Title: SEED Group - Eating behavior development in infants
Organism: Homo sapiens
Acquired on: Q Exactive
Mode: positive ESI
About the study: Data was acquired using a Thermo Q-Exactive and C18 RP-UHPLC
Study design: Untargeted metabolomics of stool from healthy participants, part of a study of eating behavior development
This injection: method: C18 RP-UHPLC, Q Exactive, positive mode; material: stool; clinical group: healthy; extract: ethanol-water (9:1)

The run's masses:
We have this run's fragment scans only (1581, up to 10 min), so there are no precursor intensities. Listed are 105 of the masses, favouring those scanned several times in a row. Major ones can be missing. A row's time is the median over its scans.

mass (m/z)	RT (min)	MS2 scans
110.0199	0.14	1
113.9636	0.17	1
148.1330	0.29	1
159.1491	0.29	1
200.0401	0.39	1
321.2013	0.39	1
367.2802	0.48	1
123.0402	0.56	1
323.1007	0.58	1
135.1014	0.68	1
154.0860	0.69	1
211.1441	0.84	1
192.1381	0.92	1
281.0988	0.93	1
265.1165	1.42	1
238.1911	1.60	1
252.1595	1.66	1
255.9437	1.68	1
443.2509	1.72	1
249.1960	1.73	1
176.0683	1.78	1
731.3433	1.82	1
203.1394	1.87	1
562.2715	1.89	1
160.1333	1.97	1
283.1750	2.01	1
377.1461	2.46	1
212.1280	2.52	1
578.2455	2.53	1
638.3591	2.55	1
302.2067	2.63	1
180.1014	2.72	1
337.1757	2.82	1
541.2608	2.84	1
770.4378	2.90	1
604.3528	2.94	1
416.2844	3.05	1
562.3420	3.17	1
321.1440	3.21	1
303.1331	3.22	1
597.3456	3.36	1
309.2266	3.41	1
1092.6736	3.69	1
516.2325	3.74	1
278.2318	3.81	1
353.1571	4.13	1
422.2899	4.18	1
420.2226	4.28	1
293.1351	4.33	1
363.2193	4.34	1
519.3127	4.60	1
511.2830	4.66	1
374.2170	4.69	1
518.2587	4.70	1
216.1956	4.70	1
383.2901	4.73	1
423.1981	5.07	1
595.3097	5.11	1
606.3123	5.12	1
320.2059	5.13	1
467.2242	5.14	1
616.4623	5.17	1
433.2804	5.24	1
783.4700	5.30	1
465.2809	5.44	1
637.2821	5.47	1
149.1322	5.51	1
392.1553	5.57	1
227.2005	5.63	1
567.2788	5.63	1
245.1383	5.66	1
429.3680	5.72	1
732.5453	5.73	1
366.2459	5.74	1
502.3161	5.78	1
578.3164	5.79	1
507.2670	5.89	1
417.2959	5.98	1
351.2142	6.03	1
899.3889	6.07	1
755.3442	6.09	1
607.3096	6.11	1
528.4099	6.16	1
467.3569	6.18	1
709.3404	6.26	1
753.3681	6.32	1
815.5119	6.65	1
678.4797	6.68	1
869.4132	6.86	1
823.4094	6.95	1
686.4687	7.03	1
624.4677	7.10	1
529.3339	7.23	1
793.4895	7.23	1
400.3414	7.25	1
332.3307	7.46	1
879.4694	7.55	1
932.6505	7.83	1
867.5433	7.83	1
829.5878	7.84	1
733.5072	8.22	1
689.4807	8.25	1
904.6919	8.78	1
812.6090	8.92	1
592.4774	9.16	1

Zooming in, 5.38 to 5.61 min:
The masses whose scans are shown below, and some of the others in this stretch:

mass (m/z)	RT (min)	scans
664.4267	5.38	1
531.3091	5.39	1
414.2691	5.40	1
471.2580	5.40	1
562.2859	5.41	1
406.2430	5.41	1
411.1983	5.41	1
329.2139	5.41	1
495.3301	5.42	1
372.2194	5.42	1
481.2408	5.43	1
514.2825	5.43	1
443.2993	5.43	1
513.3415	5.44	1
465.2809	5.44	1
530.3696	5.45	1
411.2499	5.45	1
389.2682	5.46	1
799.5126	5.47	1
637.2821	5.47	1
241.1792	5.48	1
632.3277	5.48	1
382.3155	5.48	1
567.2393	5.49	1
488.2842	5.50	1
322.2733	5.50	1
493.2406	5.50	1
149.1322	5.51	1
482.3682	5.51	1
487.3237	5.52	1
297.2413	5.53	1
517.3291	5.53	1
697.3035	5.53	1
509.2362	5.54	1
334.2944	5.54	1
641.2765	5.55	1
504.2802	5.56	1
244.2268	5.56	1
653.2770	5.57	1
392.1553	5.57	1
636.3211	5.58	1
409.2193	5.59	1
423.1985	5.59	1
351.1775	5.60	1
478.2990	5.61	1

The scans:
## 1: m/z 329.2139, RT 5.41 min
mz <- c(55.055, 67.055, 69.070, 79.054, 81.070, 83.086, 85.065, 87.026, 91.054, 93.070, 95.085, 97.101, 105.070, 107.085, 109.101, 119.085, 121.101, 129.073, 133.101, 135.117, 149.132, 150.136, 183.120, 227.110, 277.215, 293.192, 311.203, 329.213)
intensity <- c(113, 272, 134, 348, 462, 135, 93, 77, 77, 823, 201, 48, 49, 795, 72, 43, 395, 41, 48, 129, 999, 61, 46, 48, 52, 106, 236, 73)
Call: Mass differences fit H2O to 311.203, 2 H2O to 293.192. Formula candidates: C18H33O3S+, score 0.65. Under C18H33O3S+: peaks explained: 311.203 C18H31O2S+, 293.192 C18H29OS+, 277.215 C18H29O2+, 227.110 C12H19O2S+, 183.120 C11H19S+, 149.132 C11H17+, 135.117 C10H15+, 129.073 C7H13S+, 121.101 C9H13+, 119.085 C9H11+, 109.101 C8H13+, 107.085 C8H11+, 105.070 C8H9+, 97.101 C7H13+, 95.085 C7H11+, 93.070 C7H9+, 91.054 C7H7+, 87.026 C4H7S+, 85.065 C5H9O+, 83.086 C6H11+, 81.070 C6H9+, 79.054 C6H7+, 69.070 C5H9+, 67.055 C5H7+, 55.055 C4H7+.

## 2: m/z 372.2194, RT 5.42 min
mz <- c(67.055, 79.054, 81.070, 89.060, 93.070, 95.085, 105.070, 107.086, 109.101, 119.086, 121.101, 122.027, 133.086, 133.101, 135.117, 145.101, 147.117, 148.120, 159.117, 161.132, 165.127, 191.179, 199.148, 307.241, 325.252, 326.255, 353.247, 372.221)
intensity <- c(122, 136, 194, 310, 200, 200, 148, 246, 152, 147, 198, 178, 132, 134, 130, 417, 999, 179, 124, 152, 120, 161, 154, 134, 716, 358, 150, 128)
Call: C19H34NO4S+; most likely C19H33NO4S as [M+H]+. No structure assigned. This scan alone may not settle the call. Confidence 0.87.
Assigned peaks:
- 67.055 = C5H7+
- 79.054 = C6H7+
- 81.070 = C6H9+
- 93.070 = C7H9+
- 95.085 = C7H11+
- 105.070 = C8H9+
- 107.086 = C8H11+
- 109.101 = C8H13+
- 119.086 = C9H11+
- 121.101 = C9H13+
- 122.027 = C3H8NO2S+
- 135.117 = C10H15+
- 145.101 = C11H13+
- 147.117 = C11H15+
- 159.117 = C12H15+
- 161.132 = C12H17+
- 165.127 = C11H17O+
- 191.179 = C14H23+ (C5H11NO4S lost)
- 199.148 = C15H19+
- 372.221 = precursor

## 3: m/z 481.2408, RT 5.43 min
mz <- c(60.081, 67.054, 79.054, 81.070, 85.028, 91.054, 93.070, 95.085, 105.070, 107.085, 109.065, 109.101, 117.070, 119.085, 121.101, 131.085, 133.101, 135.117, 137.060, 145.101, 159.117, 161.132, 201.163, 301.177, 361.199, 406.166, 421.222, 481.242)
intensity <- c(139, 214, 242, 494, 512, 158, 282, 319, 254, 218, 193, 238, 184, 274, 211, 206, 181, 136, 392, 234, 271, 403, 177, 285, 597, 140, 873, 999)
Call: C23H38NaO9+; most likely C23H38O9 as [M+Na]+. No structure assigned. Another ion of the same compound would help confirm this. Confidence 0.77.
Assigned peaks:
- 67.054 = C5H7+
- 79.054 = C6H7+
- 81.070 = C6H9+
- 85.028 = C4H5O2+
- 91.054 = C7H7+
- 93.070 = C7H9+
- 95.085 = C7H11+
- 105.070 = C8H9+
- 107.085 = C8H11+
- 109.065 = C7H9O+
- 109.101 = C8H13+
- 117.070 = C9H9+
- 119.085 = C9H11+
- 121.101 = C9H13+
- 131.085 = C10H11+
- 135.117 = C10H15+
- 137.060 = C8H9O2+
- 145.101 = C11H13+
- 159.117 = C12H15+
- 161.132 = C12H17+
- 201.163 = C15H21+
- 301.177 = C17H26NaO3+ (C6H12O6 lost)
- 361.199 = C19H30NaO5+ (C4H8O4 lost)
- 481.242 = precursor

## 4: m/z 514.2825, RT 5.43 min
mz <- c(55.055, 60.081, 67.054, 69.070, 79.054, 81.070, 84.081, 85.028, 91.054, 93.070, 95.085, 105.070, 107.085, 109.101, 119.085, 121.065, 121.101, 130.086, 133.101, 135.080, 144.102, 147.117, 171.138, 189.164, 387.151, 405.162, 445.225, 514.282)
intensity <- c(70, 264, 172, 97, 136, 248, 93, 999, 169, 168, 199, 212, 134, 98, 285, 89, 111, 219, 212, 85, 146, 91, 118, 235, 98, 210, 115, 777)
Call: Formula candidates: C26H44NO7S+, score 0.71. Under C26H44NO7S+: fragments: 445.225 C22H37O7S+, 189.164 C14H21+, 171.138 C10H19O2+, 147.117 C11H15+, 144.102 C7H14NO2+, 135.080 C9H11O+, 130.086 C6H12NO2+, 121.101 C9H13+, 121.065 C8H9O+, 119.085 C9H11+, 109.101 C8H13+, 107.085 C8H11+, 105.070 C8H9+, 95.085 C7H11+, 93.070 C7H9+, 91.054 C7H7+, 85.028 C4H5O2+, 84.081 C5H10N+, 81.070 C6H9+, 79.054 C6H7+, 69.070 C5H9+, 67.054 C5H7+, 60.081 C3H10N+, 55.055 C4H7+.

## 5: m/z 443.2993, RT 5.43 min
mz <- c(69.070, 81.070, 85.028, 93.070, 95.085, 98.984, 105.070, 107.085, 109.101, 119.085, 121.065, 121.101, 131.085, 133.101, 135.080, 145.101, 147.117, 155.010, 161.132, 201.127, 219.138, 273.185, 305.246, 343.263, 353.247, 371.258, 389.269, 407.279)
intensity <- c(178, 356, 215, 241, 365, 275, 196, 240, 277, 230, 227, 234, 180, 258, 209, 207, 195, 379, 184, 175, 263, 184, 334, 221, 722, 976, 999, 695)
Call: Tentative composition C24H43O7+. This scan alone may not settle the call. Confidence 0.77.
Assigned peaks:
- 69.070 = C5H9+
- 81.070 = C6H9+
- 85.028 = C4H5O2+
- 93.070 = C7H9+
- 95.085 = C7H11+
- 105.070 = C8H9+
- 107.085 = C8H11+
- 109.101 = C8H13+
- 119.085 = C9H11+
- 121.065 = C8H9O+
- 121.101 = C9H13+
- 131.085 = C10H11+
- 135.080 = C9H11O+
- 145.101 = C11H13+
- 147.117 = C11H15+
- 161.132 = C12H17+
- 201.127 = C14H17O+
- 219.138 = C14H19O2+
- 305.246 = C20H33O2+ (C4H10O5 lost)
- 343.263 = C23H35O2+
- 353.247 = C24H33O2+
- 371.258 = C24H35O3+
- 389.269 = C24H37O4+ (3 H2O lost)
- 407.279 = C24H39O5+ (2 H2O lost)
Possible structures for C24H42O7 [M+H]+ (probability):
- Ascorbyl stearate, CCCCCCCCCCCCCCCCCC(=O)OCC(O)C1OC(=O)C(O)=C1O 0.19
- not listed 0.81

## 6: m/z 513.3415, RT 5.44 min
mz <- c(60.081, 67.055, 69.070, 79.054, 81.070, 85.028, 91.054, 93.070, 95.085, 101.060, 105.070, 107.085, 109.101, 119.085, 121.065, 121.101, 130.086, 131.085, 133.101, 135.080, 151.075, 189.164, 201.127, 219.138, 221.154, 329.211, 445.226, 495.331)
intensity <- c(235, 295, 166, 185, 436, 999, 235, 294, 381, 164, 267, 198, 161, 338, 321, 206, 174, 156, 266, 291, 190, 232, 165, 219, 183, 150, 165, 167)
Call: C28H49O8+; most likely C28H48O8 as [M+H]+. No structure assigned. Confidence 0.83.
Assigned peaks:
- 67.055 = C5H7+
- 69.070 = C5H9+
- 79.054 = C6H7+
- 81.070 = C6H9+
- 85.028 = C4H5O2+
- 91.054 = C7H7+
- 93.070 = C7H9+
- 95.085 = C7H11+
- 101.060 = C5H9O2+
- 105.070 = C8H9+
- 107.085 = C8H11+
- 109.101 = C8H13+
- 119.085 = C9H11+
- 121.065 = C8H9O+
- 121.101 = C9H13+
- 131.085 = C10H11+
- 135.080 = C9H11O+
- 151.075 = C9H11O2+
- 189.164 = C14H21+
- 201.127 = C14H17O+
- 219.138 = C14H19O2+
- 221.154 = C14H21O2+
- 495.331 = C28H47O7+ (H2O lost)

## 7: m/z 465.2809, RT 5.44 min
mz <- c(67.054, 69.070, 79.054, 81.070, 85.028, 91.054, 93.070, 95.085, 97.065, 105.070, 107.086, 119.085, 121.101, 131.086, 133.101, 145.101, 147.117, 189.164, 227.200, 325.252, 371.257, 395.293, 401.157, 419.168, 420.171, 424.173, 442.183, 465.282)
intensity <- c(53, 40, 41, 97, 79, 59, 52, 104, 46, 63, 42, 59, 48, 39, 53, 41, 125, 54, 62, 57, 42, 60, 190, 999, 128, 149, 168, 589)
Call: Small ions: 147.117 C11H15+, 119.085 C9H11+, 105.070 C8H9+, 95.085 C7H11+, 93.070 C7H9+, 91.054 C7H7+, 85.028 C4H5O2+, 81.070 C6H9+, 67.054 C5H7+.

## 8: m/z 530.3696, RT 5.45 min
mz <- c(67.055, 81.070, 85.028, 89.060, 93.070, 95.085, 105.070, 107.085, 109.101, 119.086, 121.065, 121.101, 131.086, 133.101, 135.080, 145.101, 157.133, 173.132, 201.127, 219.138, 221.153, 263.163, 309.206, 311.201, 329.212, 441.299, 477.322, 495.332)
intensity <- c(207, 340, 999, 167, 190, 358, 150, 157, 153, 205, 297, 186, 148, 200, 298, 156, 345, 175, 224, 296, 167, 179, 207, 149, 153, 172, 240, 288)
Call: Elutes with scan 6, and the two masses fit one molecule, C28H48O8, as [M+H]+ there and [M+NH4]+ here. That would make the ion C28H52NO8+.
Assigned peaks:
- 67.055 = C5H7+
- 81.070 = C6H9+
- 85.028 = C4H5O2+
- 93.070 = C7H9+
- 95.085 = C7H11+
- 105.070 = C8H9+
- 107.085 = C8H11+
- 109.101 = C8H13+
- 119.086 = C9H11+
- 121.065 = C8H9O+
- 121.101 = C9H13+
- 131.086 = C10H11+
- 135.080 = C9H11O+
- 145.101 = C11H13+
- 173.132 = C13H17+
- 201.127 = C14H17O+
- 219.138 = C14H19O2+
- 221.153 = C14H21O2+
- 263.163 = C16H23O3+
- 309.206 = C18H29O4+
- 441.299 = C28H41O4+
- 477.322 = C28H45O6+ (2 H2O + NH3 lost)
- 495.332 = C28H47O7+ (H2O + NH3 lost)

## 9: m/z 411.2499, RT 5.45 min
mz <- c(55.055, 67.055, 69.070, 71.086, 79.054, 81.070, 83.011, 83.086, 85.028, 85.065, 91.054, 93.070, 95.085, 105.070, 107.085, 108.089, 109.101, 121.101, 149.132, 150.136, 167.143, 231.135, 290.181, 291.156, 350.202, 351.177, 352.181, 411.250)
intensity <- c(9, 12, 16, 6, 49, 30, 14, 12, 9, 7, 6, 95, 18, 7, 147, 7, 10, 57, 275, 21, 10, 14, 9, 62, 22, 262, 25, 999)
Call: Tentative composition C24H36NaO4+. Confidence 0.51.
Assigned peaks:
- 67.055 = C5H7+
- 69.070 = C5H9+
- 79.054 = C6H7+
- 81.070 = C6H9+
- 83.011 = C2H4NaO2+
- 83.086 = C6H11+
- 93.070 = C7H9+
- 95.085 = C7H11+
- 107.085 = C8H11+
- 121.101 = C9H13+
- 149.132 = C11H17+
- 231.135 = C13H20NaO2+ (C11H16O2 lost)
- 291.156 = C15H24NaO4+ (C9H12 lost)
- 411.250 = precursor

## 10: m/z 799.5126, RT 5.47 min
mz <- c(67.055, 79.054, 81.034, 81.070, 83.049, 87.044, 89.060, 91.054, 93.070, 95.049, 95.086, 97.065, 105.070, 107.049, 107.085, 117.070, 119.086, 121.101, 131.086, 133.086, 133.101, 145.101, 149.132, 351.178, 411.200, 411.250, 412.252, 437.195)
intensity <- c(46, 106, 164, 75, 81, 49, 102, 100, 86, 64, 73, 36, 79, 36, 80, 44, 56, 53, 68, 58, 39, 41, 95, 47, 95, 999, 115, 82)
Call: C48H72NaO8+; most likely C24H36O4 as [2M+Na]+. No structure assigned. Confidence 0.80. Likely class: Steroids and steroid derivatives. Another ion of the same compound would help confirm this.
Assigned peaks:
- 67.055 = C5H7+
- 79.054 = C6H7+
- 81.034 = C5H5O+
- 81.070 = C6H9+
- 83.049 = C5H7O+
- 87.044 = C4H7O2+
- 91.054 = C7H7+
- 93.070 = C7H9+
- 95.049 = C6H7O+
- 95.086 = C7H11+
- 105.070 = C8H9+
- 107.085 = C8H11+
- 117.070 = C9H9+
- 119.086 = C9H11+
- 121.101 = C9H13+
- 131.086 = C10H11+
- 145.101 = C11H13+
- 149.132 = C11H17+
- 351.178 = C17H28NaO6+
- 411.250 = C24H36NaO4+

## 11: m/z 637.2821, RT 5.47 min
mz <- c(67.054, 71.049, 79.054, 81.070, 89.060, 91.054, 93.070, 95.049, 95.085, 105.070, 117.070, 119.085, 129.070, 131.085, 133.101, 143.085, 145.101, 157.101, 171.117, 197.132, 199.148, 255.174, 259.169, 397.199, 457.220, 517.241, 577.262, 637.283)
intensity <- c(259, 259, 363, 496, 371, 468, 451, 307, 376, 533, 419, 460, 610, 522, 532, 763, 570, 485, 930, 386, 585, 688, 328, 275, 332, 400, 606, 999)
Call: Tentative composition C30H46NaO13+. Confidence 0.56.
Assigned peaks:
- 67.054 = C5H7+
- 71.049 = C4H7O+
- 79.054 = C6H7+
- 81.070 = C6H9+
- 89.060 = C4H9O2+
- 91.054 = C7H7+
- 93.070 = C7H9+
- 95.049 = C6H7O+
- 95.085 = C7H11+
- 105.070 = C8H9+
- 117.070 = C9H9+
- 119.085 = C9H11+
- 129.070 = C10H9+
- 131.085 = C10H11+
- 143.085 = C11H11+
- 145.101 = C11H13+
- 157.101 = C12H13+
- 171.117 = C13H15+
- 197.132 = C15H17+
- 199.148 = C15H19+
- 255.174 = C18H23O+
- 259.169 = C17H23O2+
- 397.199 = C22H30NaO5+
- 457.220 = C24H34NaO7+ (C6H12O6 lost)
- 577.262 = C28H42NaO11+ (C2H4O2 lost)
- 637.283 = precursor

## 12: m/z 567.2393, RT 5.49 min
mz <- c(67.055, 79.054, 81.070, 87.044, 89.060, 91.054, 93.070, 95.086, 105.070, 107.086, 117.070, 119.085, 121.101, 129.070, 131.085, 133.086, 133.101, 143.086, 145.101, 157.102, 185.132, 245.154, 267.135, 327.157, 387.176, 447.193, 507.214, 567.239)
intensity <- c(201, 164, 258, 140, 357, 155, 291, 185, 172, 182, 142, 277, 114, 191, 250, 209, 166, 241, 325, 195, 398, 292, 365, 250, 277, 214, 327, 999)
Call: Tentative composition C26H40NaO12+. Confidence 0.59.
Assigned peaks:
- 67.055 = C5H7+
- 79.054 = C6H7+
- 81.070 = C6H9+
- 87.044 = C4H7O2+
- 89.060 = C4H9O2+
- 91.054 = C7H7+
- 93.070 = C7H9+
- 95.086 = C7H11+
- 105.070 = C8H9+
- 107.086 = C8H11+
- 117.070 = C9H9+
- 119.085 = C9H11+
- 121.101 = C9H13+
- 129.070 = C10H9+
- 131.085 = C10H11+
- 143.086 = C11H11+
- 145.101 = C11H13+
- 157.102 = C12H13+
- 185.132 = C14H17+
- 245.154 = C16H21O2+
- 267.135 = C16H20NaO2+
- 327.157 = C18H24NaO4+
- 387.176 = C20H28NaO6+ (C6H12O6 lost)
- 567.239 = precursor

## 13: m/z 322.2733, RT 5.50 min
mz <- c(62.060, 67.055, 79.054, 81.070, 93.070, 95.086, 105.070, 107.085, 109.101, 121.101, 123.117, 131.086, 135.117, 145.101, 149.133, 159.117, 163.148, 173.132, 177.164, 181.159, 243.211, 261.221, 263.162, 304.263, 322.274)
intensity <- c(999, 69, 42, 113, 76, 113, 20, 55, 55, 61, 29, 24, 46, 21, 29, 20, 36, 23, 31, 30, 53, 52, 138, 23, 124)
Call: Tentatively the lipid NAE 18:3 (C20H35NO2, [M+H]+). Confidence 0.97.
Assigned peaks:
- 62.060 = C2H8NO+
- 67.055 = C5H7+
- 79.054 = C6H7+
- 81.070 = C6H9+
- 93.070 = C7H9+
- 95.086 = C7H11+
- 107.085 = C8H11+
- 109.101 = C8H13+
- 121.101 = C9H13+
- 135.117 = C10H15+ (C10H21NO2 lost)
- 243.211 = C18H27+
- 261.221 = C18H29O+ (C2H7NO lost)
- 322.274 = precursor

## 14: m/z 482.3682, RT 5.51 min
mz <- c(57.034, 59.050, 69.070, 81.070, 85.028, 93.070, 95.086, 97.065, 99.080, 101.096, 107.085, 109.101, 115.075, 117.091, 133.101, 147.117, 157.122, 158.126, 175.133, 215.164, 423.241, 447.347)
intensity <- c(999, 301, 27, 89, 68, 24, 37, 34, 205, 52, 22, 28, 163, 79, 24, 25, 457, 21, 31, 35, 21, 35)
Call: C24H52NO8+; most likely C24H48O8 as [M+NH4]+. No structure assigned. Confidence 0.88.
Assigned peaks:
- 57.034 = C3H5O+
- 59.050 = C3H7O+
- 81.070 = C6H9+
- 85.028 = C4H5O2+
- 99.080 = C6H11O+
- 101.096 = C6H13O+
- 115.075 = C6H11O2+
- 117.091 = C6H13O2+
- 157.122 = C9H17O2+
Possible structures for C24H48O8 [M+NH4]+ (probability):
- C=CCOCC(C)OCC(C)OCC(C)OCC(C)OCC(C)OCC(C)OCC(C)O (in silico) 0.10
- 1,5,9,13,17,21,25,29-octaoxacyclodotriacontane, C1COCCCOCCCOCCCOCCCOCCCOCCCOCCCOC1 0.08
- not listed 0.82

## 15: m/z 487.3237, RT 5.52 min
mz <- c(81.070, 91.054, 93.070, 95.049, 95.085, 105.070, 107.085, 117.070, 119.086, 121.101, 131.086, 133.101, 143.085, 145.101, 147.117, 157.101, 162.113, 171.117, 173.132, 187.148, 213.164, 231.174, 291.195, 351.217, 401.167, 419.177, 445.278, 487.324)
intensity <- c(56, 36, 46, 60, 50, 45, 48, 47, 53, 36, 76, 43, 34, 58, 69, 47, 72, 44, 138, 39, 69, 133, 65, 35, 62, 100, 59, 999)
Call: Appears at about the same time as scan 14, and the two masses fit one molecule, C24H48O8, as [M+NH4]+ there and [M+Na]+ here. The ion is then C24H48NaO8+.
Assigned peaks:
- 81.070 = C6H9+
- 91.054 = C7H7+
- 93.070 = C7H9+
- 95.049 = C6H7O+
- 95.085 = C7H11+
- 105.070 = C8H9+
- 107.085 = C8H11+
- 117.070 = C9H9+
- 119.086 = C9H11+
- 121.101 = C9H13+
- 131.086 = C10H11+
- 143.085 = C11H11+
- 145.101 = C11H13+
- 147.117 = C11H15+
- 157.101 = C12H13+
- 171.117 = C13H15+
- 173.132 = C13H17+
- 187.148 = C14H19+
- 213.164 = C16H21+
- 231.174 = C16H23O+
- 445.278 = C21H42NaO8+ (C3H6 lost)
- 487.324 = precursor

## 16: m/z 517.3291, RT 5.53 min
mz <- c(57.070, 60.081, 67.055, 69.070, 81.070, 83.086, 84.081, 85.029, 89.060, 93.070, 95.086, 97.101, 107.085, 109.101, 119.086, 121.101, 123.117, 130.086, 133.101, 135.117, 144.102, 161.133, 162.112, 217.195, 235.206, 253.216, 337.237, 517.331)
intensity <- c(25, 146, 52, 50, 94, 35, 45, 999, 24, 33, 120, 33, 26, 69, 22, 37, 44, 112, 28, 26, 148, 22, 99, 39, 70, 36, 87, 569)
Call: Small ions: 162.112 C7H16NO3+, 144.102 C7H14NO2+, 130.086 C6H12NO2+, 109.101 C8H13+, 95.086 C7H11+, 85.029 C4H5O2+, 81.070 C6H9+, 67.055 C5H7+, 60.081 C3H10N+. Often a marker: 85.029 (the acylcarnitine marker); isomers are possible. Formula candidates: C26H49N2O6S+, score 0.30.

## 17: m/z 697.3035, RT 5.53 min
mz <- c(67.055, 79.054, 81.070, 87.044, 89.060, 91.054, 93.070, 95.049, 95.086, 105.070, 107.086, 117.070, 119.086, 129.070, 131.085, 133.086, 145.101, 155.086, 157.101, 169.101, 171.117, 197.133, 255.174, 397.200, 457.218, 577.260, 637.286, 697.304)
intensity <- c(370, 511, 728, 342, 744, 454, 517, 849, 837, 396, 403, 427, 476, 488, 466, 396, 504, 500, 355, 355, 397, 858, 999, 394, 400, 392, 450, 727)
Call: Small ions: 171.117 C13H15+, 169.101 C13H13+, 157.101 C12H13+, 155.086 C12H11+, 145.101 C11H13+, 131.085 C10H11+, 129.070 C10H9+, 119.086 C9H11+, 117.070 C9H9+, 107.086 C8H11+, 105.070 C8H9+, 95.086 C7H11+, 95.049 C6H7O+, 93.070 C7H9+, 91.054 C7H7+, 89.060 C4H9O2+, 87.044 C4H7O2+, 81.070 C6H9+, 79.054 C6H7+, 67.055 C5H7+. Often a marker: 91.054 (benzyl or tropylium), 89.060 (polyethylene glycol unit); isomers are possible. Formula candidates: C34H49O15+, score 0.28; C32H50NaO15+, score 0.10.

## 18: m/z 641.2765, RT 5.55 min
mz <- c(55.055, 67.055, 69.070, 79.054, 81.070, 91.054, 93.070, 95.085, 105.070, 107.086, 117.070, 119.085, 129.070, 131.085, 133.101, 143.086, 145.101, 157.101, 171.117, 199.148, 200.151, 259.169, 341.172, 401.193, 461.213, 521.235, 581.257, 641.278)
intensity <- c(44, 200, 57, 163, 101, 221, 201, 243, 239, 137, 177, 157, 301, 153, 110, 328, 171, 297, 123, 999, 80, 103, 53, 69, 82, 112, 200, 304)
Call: Mass differences fit C2H4O2 to 581.257. Small ions: 171.117 C13H15+, 157.101 C12H13+, 145.101 C11H13+, 143.086 C11H11+, 131.085 C10H11+, 129.070 C10H9+, 119.085 C9H11+, 117.070 C9H9+, 107.086 C8H11+, 105.070 C8H9+, 95.085 C7H11+, 93.070 C7H9+, 91.054 C7H7+, 81.070 C6H9+, 79.054 C6H7+, 69.070 C5H9+, 67.055 C5H7+. Often a marker: 91.054 (benzyl or tropylium); isomers are possible. Formula candidates: C26H45N2O16+, score 0.37.

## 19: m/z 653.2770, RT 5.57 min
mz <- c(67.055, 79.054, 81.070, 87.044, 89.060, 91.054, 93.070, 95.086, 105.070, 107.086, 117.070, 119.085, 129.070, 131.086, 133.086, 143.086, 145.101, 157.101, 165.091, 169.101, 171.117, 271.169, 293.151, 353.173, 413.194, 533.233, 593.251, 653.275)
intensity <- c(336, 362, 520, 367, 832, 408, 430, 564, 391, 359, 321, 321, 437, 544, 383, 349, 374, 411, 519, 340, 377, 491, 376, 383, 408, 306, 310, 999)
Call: Small ions: 171.117 C13H15+, 169.101 C13H13+, 157.101 C12H13+, 145.101 C11H13+, 143.086 C11H11+, 131.086 C10H11+, 129.070 C10H9+, 119.085 C9H11+, 117.070 C9H9+, 107.086 C8H11+, 105.070 C8H9+, 95.086 C7H11+, 93.070 C7H9+, 91.054 C7H7+, 89.060 C4H9O2+, 87.044 C4H7O2+, 81.070 C6H9+, 79.054 C6H7+, 67.055 C5H7+. Often a marker: 91.054 (benzyl or tropylium), 89.060 (polyethylene glycol unit); isomers are possible. Formula candidates: C27H45N2O16+, score 0.25; C25H50O17P+, score 0.20; C30H46NaO14+, score 0.10.

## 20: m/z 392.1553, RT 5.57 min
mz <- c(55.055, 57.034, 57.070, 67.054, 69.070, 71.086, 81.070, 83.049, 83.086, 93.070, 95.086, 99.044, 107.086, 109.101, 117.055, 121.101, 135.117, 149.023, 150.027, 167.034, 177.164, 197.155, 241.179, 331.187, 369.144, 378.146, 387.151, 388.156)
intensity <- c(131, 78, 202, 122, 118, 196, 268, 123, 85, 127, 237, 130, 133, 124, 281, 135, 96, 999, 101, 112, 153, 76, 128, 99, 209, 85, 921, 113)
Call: Small ions: 135.117 C10H15+, 121.101 C9H13+, 117.055 C5H9O3+, 109.101 C8H13+, 107.086 C8H11+, 99.044 C5H7O2+, 95.086 C7H11+, 93.070 C7H9+, 83.086 C6H11+, 83.049 C5H7O+, 81.070 C6H9+, 71.086 C5H11+, 69.070 C5H9+, 67.054 C5H7+, 57.070 C4H9+, 57.034 C3H5O+, 55.055 C4H7+.

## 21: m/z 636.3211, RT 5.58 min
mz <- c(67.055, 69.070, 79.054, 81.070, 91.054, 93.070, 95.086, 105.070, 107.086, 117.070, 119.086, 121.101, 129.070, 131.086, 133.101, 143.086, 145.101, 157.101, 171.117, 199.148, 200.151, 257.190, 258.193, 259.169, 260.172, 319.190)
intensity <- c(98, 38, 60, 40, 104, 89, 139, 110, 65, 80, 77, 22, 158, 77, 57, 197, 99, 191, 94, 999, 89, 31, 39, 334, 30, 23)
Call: Formula candidates: C29H50NO14+, score 0.66. The first would be C29H46O14 as [M+NH4]+. Under C29H50NO14+: assigned ions: 259.169 C17H23O2+, 199.148 C15H19+, 171.117 C13H15+, 157.101 C12H13+, 145.101 C11H13+, 143.086 C11H11+, 131.086 C10H11+, 129.070 C10H9+, 119.086 C9H11+, 117.070 C9H9+, 107.086 C8H11+, 105.070 C8H9+, 95.086 C7H11+, 93.070 C7H9+, 91.054 C7H7+, 79.054 C6H7+, 67.055 C5H7+.

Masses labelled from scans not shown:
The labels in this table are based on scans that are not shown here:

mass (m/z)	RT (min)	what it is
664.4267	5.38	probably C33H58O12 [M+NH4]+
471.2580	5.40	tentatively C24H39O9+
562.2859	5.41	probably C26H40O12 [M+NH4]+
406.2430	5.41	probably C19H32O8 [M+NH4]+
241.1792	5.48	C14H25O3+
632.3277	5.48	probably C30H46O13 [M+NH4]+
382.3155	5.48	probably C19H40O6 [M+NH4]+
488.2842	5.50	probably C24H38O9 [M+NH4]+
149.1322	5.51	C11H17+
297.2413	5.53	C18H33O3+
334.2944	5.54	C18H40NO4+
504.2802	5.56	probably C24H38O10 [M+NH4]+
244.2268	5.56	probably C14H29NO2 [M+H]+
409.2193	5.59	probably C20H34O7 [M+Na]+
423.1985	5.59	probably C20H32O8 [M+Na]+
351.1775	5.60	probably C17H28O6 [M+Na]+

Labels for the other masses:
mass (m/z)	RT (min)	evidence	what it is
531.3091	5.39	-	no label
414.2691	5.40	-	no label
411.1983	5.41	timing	probably [M+Na]+ of the molecule that gives 406.2430 (C19H32O8)
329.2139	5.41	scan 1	no label
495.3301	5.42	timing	probably [M+H-H2O]+ of the molecule that gives 513.3415 (C28H48O8)
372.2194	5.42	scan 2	probably C19H33NO4S [M+H]+
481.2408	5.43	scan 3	probably C23H38O9 [M+Na]+
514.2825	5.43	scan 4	no label
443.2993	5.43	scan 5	tentatively C24H43O7+
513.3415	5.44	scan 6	probably C28H48O8 [M+H]+
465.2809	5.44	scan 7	no label
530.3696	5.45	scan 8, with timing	probably [M+NH4]+ of the molecule that gives 513.3415 (C28H48O8)
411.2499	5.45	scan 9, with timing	probably [M+Na]+ of the molecule that gives 799.5126 (C24H36O4)
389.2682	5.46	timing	probably [M+H]+ of the molecule that gives 799.5126 (C24H36O4)
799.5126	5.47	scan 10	probably C24H36O4 [2M+Na]+
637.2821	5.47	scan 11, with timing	probably [M+Na]+ of the molecule that gives 632.3277 (C30H46O13)
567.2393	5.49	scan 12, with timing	probably [M+Na]+ of the molecule that gives 562.2859 (C26H40O12)
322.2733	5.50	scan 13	tentatively NAE 18:3, C20H35NO2 [M+H]+
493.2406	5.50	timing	probably [M+Na]+ of the molecule that gives 488.2842 (C24H38O9)
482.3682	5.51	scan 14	probably C24H48O8 [M+NH4]+
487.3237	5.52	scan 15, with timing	probably [M+Na]+ of the molecule that gives 482.3682 (C24H48O8)
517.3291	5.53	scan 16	no label
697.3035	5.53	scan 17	no label
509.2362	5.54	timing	probably [M+Na]+ of the molecule that gives 504.2802 (C24H38O10)
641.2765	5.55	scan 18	no label
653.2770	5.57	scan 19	no label
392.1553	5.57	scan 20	no label
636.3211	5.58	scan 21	no label
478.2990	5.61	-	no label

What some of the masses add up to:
- At 5.41 min, 2 masses probably come from one molecule, C26H40O12: 562.2859 [M+NH4]+ and 567.2393 [M+Na]+.
- At 5.41 min, 2 masses probably come from one molecule, C19H32O8: 406.2430 [M+NH4]+ and 411.1983 [M+Na]+.
- At 5.44 min, 3 masses probably come from one molecule, C28H48O8: 513.3415 [M+H]+, 530.3696 [M+NH4]+ and 495.3301 [M+H-H2O]+.
- At 5.47 min, 3 masses probably come from one molecule, C24H36O4: 799.5126 [2M+Na]+, 389.2682 [M+H]+ and 411.2499 [M+Na]+.
- At 5.48 min, 2 masses probably come from one molecule, C30H46O13: 632.3277 [M+NH4]+ and 637.2821 [M+Na]+.
- At 5.50 min, 2 masses probably come from one molecule, C24H38O9: 488.2842 [M+NH4]+ and 493.2406 [M+Na]+.
- At 5.51 min, 2 masses probably come from one molecule, C24H48O8: 482.3682 [M+NH4]+ and 487.3237 [M+Na]+.
- At 5.56 min, 2 masses probably come from one molecule, C24H38O10: 504.2802 [M+NH4]+ and 509.2362 [M+Na]+.